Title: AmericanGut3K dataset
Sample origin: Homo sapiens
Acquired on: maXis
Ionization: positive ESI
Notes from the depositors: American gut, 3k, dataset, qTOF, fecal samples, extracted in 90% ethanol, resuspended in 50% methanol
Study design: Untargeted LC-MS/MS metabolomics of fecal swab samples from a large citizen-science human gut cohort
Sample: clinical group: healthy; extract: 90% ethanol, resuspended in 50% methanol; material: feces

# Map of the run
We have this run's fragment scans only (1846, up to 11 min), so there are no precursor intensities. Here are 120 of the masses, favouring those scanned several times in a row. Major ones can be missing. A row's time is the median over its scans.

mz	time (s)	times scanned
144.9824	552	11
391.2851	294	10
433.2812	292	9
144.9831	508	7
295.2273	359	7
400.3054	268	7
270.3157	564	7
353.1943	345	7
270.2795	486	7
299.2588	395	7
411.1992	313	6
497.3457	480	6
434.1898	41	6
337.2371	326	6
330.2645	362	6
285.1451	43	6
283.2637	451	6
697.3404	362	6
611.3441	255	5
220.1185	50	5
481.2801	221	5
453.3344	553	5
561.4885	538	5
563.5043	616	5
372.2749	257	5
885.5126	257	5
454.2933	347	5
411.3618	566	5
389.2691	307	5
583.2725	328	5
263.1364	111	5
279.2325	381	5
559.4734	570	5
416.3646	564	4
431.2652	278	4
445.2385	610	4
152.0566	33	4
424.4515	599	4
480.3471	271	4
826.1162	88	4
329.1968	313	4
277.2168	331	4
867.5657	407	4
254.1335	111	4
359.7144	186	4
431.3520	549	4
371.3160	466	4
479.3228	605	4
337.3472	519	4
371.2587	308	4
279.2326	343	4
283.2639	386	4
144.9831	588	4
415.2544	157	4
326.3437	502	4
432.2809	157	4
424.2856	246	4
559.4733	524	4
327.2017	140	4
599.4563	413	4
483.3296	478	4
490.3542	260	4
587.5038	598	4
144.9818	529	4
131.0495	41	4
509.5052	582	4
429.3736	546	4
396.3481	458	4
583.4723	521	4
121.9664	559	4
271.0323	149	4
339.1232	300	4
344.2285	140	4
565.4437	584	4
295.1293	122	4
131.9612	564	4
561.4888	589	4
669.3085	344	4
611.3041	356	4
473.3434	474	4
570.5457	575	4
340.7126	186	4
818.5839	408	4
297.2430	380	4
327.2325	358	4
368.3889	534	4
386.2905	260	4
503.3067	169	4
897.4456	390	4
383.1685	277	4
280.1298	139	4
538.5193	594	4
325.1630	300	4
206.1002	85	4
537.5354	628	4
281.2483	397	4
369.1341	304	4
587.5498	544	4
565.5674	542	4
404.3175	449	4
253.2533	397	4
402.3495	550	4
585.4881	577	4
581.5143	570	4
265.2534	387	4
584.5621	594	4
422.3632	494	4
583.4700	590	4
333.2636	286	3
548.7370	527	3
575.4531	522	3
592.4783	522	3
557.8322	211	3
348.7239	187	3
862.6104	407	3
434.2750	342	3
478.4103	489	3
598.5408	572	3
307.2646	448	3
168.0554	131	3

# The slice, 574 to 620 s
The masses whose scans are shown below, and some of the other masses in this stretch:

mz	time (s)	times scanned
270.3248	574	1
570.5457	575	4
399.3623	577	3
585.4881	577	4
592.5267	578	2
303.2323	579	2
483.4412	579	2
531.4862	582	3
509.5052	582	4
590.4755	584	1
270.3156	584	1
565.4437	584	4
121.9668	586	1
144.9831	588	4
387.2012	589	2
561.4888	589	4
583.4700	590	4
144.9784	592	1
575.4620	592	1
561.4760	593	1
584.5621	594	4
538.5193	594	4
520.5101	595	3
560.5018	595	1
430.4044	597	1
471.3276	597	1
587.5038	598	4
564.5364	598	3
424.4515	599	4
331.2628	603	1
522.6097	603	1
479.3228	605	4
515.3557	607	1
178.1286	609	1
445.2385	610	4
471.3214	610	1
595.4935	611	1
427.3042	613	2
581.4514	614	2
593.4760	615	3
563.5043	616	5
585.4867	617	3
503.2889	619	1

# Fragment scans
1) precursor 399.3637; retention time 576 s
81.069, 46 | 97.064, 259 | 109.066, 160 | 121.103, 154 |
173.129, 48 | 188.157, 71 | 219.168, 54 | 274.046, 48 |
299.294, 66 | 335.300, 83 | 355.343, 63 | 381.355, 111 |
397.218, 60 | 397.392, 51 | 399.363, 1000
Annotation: Ion C28H47O+, likely [M+H]+ of C28H46O; structure open.

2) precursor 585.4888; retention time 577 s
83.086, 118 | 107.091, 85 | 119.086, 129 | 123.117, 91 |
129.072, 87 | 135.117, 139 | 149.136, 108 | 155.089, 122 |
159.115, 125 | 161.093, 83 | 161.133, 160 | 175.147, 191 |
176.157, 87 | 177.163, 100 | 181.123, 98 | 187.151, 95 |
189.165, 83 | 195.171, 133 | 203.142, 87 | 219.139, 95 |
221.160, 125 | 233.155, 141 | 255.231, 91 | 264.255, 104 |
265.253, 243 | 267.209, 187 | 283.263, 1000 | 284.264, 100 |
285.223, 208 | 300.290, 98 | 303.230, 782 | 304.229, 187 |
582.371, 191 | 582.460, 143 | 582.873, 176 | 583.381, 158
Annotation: Tentative composition C38H65O4+.

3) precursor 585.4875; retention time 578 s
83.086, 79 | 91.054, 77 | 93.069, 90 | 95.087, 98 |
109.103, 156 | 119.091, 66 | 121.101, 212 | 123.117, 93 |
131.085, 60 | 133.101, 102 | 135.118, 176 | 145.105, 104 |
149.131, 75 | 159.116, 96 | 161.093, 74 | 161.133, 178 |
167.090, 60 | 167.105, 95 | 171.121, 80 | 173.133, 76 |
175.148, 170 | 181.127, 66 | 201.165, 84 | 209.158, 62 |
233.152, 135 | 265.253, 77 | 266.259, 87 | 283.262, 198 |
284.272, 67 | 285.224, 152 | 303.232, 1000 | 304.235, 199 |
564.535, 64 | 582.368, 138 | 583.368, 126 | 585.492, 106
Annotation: The ion is C38H65O4+. Estimated probability 0.92.
Peak assignments: 83.086 = C6H11+; 93.069 = C7H9+; 95.087 = C7H11+; 121.101 = C9H13+; 123.117 = C9H15+; 133.101 = C10H13+; 135.118 = C10H15+; 161.133 = C12H17+; 173.133 = C13H17+; 175.148 = C13H19+; 201.165 = C15H21+; 265.253 = C18H33O+; 285.224 = C20H29O+; 303.232 = C20H31O2+; 585.492 = C38H65O4+ precursor

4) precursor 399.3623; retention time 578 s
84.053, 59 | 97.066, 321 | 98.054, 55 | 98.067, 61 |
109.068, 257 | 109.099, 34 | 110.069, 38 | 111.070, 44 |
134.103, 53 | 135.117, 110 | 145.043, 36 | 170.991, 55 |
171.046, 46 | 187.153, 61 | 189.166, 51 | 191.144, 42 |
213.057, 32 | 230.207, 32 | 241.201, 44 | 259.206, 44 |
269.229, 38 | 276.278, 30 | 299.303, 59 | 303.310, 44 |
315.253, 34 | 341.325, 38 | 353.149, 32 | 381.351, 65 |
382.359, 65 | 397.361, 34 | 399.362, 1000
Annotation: Ion C28H47O+, likely [M+H]+ of C28H46O; structure open.

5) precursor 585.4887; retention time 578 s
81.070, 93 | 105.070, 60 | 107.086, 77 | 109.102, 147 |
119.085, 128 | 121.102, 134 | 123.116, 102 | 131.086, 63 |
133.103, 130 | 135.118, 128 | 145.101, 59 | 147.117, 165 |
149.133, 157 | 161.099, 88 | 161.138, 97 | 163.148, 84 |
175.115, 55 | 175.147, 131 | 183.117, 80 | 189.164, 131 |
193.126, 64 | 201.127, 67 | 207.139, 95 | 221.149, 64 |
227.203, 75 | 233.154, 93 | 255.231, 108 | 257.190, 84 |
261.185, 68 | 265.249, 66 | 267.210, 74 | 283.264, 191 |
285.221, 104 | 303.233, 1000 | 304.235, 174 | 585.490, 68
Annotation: The ion is C38H65O4+. Estimated probability 0.99.
Peak assignments: 81.070 = C6H9+; 105.070 = C8H9+; 107.086 = C8H11+; 109.102 = C8H13+; 119.085 = C9H11+; 121.102 = C9H13+; 131.086 = C10H11+; 135.118 = C10H15+; 145.101 = C11H13+; 147.117 = C11H15+; 149.133 = C11H17+; 163.148 = C12H19+; 183.117 = C14H15+; 189.164 = C14H21+; 207.139 = C13H19O2+; 233.154 = C15H21O2+; 257.190 = C18H25O+; 261.185 = C17H25O2+; 283.264 = C18H35O2+; 285.221 = C20H29O+; 303.233 = C20H31O2+; 585.490 = C38H65O4+ precursor

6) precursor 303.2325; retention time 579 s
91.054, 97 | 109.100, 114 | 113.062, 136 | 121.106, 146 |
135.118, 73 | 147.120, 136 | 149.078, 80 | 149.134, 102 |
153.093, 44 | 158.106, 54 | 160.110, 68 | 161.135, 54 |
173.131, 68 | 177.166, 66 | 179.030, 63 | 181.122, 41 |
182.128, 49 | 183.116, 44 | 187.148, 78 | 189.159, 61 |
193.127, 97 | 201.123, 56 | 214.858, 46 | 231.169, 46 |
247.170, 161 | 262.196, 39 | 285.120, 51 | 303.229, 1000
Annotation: Mass differences fit C4H8 to 247.170. Small ions: 149.134 C11H17+, 135.118 C10H15+, 91.054 C7H7+.

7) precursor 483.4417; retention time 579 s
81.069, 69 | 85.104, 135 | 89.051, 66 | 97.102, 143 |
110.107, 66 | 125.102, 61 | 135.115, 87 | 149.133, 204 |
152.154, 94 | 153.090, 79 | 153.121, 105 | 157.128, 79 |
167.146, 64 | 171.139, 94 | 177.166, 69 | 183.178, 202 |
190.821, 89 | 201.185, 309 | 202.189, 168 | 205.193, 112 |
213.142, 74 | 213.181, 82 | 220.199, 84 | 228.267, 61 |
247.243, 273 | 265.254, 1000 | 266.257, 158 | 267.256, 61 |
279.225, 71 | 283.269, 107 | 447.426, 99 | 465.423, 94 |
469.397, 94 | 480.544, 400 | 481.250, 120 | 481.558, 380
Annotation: Ion C30H59O4+, likely [M+H]+ of C30H58O4; structure open. Estimated probability 0.84. Likely class: Fatty Acyls.
Peak assignments: 97.102 = C7H13+; 149.133 = C11H17+; 171.139 = C10H19O2+; 201.185 = C12H25O2+; 247.243 = C18H31+; 265.254 = C18H33O+
Ranked candidates for C30H58O4 [M+H]+: 4-dodecanoyloxyoctadecanoic acid, CCCCCCCCCCCCCCC(CCC(=O)O)OC(=O)CCCCCCCCCCC, p=0.14; 12-dodecanoyloxyoctadecanoic acid, CCCCCCCCCCCC(=O)OC(CCCCCC)CCCCCCCCCCC(=O)O, p=0.08; 6-dodecanoyloxyoctadecanoic acid, CCCCCCCCCCCCC(CCCCC(=O)O)OC(=O)CCCCCCCCCCC, p=0.07; 7-dodecanoyloxyoctadecanoic acid, CCCCCCCCCCCC(=O)OC(CCCCCCCCCCC)CCCCCC(=O)O, p=0.06; 13-dodecanoyloxyoctadecanoic acid, CCCCCCCCCCCC(=O)OC(CCCCC)CCCCCCCCCCCC(=O)O, p=0.05; other, p=0.60

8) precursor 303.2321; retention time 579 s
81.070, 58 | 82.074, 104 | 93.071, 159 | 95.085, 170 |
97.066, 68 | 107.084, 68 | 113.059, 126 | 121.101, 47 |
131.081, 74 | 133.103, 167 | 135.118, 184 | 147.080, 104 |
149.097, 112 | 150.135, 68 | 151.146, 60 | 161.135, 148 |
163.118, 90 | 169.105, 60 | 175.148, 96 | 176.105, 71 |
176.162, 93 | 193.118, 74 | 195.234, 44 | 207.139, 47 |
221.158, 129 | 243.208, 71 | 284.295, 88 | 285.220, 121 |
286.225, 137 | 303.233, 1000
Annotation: The ion is C20H31O2+. Possibly formed in the source.

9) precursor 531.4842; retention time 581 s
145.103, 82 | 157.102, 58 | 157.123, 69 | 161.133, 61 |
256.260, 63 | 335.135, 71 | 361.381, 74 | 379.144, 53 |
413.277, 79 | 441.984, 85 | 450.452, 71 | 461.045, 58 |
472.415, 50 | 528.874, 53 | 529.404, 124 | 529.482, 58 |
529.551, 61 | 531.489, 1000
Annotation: Tentative composition C32H64N2NaO2+. This ion alone may not settle the call.

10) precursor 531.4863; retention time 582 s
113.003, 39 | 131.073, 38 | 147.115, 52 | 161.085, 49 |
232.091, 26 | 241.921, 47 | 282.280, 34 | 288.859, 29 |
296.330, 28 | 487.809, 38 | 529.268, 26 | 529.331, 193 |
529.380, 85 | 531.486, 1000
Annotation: Tentative composition C32H64N2NaO2+. This ion alone may not settle the call.

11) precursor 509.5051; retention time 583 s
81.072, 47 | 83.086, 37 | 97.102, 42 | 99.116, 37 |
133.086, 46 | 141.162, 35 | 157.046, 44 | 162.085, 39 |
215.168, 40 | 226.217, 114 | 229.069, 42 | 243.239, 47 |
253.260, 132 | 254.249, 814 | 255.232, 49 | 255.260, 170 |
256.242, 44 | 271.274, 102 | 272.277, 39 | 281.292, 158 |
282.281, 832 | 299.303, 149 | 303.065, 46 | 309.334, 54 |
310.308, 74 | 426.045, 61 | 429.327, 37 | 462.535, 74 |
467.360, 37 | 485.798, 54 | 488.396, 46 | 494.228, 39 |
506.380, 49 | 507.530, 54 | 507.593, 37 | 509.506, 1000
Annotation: Tentative composition C32H65N2O2+. Estimated probability 0.57.
Peak assignments: 83.086 = C6H11+; 97.102 = C7H13+; 226.217 = C14H28NO+; 254.249 = C16H32NO+; 255.232 = C16H31O2+; 282.281 = C18H36NO+; 509.506 = C32H65N2O2+ precursor
Ranked candidates for C32H64N2O2 [M+H]+: N-[2-(tetradecanoylamino)ethyl]hexadecanamide, CCCCCCCCCCCCCCCC(=O)NCCNC(=O)CCCCCCCCCCCCC, p=0.14; other, p=0.86

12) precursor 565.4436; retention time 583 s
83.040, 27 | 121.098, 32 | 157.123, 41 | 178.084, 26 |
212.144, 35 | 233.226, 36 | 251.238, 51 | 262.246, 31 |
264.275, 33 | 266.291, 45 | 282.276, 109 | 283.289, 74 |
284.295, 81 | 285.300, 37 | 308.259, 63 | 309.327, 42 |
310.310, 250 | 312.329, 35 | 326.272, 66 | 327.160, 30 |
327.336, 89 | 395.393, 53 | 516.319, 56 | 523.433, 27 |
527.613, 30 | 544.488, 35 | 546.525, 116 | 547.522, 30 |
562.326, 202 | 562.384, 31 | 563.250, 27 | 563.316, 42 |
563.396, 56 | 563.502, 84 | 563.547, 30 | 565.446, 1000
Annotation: Tentative composition C32H62NaO6+. This ion alone may not settle the call.

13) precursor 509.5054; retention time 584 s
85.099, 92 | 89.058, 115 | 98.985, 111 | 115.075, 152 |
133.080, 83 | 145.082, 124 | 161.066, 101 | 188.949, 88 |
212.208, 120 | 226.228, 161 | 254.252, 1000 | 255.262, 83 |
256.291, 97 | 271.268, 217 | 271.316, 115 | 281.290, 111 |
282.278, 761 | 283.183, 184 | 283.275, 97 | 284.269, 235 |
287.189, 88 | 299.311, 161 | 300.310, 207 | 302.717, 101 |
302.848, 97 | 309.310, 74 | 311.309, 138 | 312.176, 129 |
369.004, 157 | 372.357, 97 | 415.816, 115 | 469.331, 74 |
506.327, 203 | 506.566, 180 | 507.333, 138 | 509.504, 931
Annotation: Tentative composition C32H65N2O2+. This scan alone may not settle the call.

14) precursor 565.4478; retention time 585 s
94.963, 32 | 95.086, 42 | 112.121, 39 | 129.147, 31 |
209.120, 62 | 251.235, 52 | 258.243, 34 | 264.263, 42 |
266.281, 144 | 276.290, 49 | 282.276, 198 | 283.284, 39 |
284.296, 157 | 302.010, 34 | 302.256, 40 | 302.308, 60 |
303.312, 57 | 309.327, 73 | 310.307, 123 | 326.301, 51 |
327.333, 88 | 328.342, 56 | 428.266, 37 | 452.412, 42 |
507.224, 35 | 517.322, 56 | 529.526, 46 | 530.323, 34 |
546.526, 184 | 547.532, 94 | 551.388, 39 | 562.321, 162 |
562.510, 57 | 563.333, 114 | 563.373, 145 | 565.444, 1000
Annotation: Tentative composition C32H62NaO6+. This ion alone may not settle the call.

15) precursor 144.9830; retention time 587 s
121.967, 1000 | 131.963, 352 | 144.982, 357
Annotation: Reads as inorganic or metal-containing ion. Estimated probability 0.80.

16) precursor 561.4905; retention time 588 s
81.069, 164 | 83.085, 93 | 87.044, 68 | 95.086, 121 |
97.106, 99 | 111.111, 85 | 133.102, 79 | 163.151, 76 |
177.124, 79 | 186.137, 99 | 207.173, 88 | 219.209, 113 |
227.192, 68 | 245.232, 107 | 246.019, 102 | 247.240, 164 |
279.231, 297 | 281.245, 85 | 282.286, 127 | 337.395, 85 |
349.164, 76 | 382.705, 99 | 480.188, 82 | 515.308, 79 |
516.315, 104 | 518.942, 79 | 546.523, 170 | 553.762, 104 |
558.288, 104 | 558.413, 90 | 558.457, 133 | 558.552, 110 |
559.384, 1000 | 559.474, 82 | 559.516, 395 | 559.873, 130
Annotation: The ion is C36H65O4+. This scan alone may not settle the call.

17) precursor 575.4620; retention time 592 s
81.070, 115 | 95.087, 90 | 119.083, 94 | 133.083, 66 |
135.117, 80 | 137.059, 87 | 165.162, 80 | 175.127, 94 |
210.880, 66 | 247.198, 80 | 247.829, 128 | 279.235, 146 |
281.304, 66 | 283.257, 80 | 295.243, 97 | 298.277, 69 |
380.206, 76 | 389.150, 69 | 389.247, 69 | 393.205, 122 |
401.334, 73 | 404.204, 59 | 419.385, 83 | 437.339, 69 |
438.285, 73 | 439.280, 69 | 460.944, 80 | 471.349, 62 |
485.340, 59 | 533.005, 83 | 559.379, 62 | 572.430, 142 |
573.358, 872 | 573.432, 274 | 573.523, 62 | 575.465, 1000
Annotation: Small ions: 135.117 C10H15+, 81.070 C6H9+.

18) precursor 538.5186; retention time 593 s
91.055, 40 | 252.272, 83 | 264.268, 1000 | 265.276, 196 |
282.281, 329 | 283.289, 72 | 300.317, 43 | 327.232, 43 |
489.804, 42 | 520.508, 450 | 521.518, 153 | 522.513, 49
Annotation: Level 3: Cer 18:1;O2/16:0 | C34H67NO3 | [M+H]+.
Peak assignments: 91.055 = C7H7+; 282.281 = C18H36NO+; 520.508 = C34H66NO2+

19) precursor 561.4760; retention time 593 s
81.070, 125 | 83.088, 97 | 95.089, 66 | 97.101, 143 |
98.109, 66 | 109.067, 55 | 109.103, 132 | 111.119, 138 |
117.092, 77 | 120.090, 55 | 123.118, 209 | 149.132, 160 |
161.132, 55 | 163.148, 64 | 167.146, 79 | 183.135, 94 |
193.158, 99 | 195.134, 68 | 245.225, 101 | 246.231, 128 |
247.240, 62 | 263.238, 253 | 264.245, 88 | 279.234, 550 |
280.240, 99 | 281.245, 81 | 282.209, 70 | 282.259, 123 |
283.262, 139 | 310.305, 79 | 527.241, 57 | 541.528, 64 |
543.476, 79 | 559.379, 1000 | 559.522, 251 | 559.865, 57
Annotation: Small ions: 163.148 C12H19+, 161.132 C12H17+, 123.118 C9H15+, 117.092 C6H13O2+, 97.101 C7H13+, 81.070 C6H9+.

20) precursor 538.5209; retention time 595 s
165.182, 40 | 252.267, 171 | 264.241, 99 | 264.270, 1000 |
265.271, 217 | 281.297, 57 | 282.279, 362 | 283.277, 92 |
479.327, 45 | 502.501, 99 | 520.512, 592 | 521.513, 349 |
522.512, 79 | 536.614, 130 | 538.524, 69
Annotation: Level 3: Cer 18:1;O2/16:0 | C34H67NO3 | [M+H]+.
Peak assignments: 264.270 = C18H34N+; 282.279 = C18H36NO+; 502.501 = C34H64NO+; 520.512 = C34H66NO2+; 538.524 = C34H68NO3+ precursor

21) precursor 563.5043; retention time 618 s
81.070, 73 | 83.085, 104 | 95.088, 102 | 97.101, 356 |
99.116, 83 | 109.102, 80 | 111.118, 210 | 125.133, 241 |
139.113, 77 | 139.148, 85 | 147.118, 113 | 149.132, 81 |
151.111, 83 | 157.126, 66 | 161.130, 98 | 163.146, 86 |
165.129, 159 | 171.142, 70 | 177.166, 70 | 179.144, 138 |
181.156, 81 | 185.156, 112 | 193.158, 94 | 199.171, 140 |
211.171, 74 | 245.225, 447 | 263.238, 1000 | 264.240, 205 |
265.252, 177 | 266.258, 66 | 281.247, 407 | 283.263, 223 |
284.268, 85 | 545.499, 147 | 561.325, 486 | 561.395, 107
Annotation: The ion is C36H67O4+. Estimated probability 0.99. Likely class: Fatty Acyls.
Peak assignments: 81.070 = C6H9+; 83.085 = C6H11+; 97.101 = C7H13+; 109.102 = C8H13+; 111.118 = C8H15+; 125.133 = C9H17+; 139.113 = C9H15O+; 139.148 = C10H19+; 147.118 = C11H15+; 165.129 = C11H17O+; 179.144 = C12H19O+; 263.238 = C18H31O+; 281.247 = C18H33O2+; 283.263 = C18H35O2+

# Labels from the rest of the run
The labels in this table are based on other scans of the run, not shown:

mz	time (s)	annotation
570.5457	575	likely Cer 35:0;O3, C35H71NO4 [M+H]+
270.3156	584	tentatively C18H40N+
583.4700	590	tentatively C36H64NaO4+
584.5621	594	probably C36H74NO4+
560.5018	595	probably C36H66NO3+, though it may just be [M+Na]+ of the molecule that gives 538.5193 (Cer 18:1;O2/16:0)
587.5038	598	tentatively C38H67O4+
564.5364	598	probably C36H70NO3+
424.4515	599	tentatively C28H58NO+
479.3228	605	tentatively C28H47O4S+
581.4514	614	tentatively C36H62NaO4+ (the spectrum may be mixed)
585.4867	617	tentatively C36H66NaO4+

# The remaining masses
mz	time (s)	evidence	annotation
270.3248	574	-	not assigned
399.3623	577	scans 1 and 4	probably C28H46O [M+H]+
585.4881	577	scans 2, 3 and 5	tentatively C38H65O4+
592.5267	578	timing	probably [M+Na]+ of the molecule that gives 570.5457 (likely Cer 35:0;O3)
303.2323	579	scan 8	probably C20H31O2+
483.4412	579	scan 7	probably C30H58O4 [M+H]+
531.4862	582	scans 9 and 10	tentatively C32H64N2NaO2+
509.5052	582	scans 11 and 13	tentatively C32H65N2O2+
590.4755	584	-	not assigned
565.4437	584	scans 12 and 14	tentatively C32H62NaO6+
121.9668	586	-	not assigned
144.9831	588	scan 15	probably an inorganic or metal-containing ion
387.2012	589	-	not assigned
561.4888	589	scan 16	probably C36H65O4+
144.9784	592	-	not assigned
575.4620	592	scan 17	not assigned
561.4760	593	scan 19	not assigned
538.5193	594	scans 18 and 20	Cer 18:1;O2/16:0, C34H67NO3 [M+H]+
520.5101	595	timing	probably [M+H-H2O]+ of the molecule that gives 538.5193 (Cer 18:1;O2/16:0)
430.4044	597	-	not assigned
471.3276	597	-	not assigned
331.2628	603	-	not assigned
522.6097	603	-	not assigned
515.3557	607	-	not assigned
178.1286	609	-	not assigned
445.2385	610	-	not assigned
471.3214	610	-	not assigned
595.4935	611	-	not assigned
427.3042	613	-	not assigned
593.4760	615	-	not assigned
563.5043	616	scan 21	C36H67O4+
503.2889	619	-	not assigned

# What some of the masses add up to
- At 575 s, 2 masses probably come from one molecule, likely Cer 35:0;O3 (C35H71NO4): 570.5457 [M+H]+ and 592.5267 [M+Na]+.
- At 594 s, 2 masses probably come from one molecule, Cer 18:1;O2/16:0 (C34H67NO3): 538.5193 [M+H]+ and 520.5101 [M+H-H2O]+.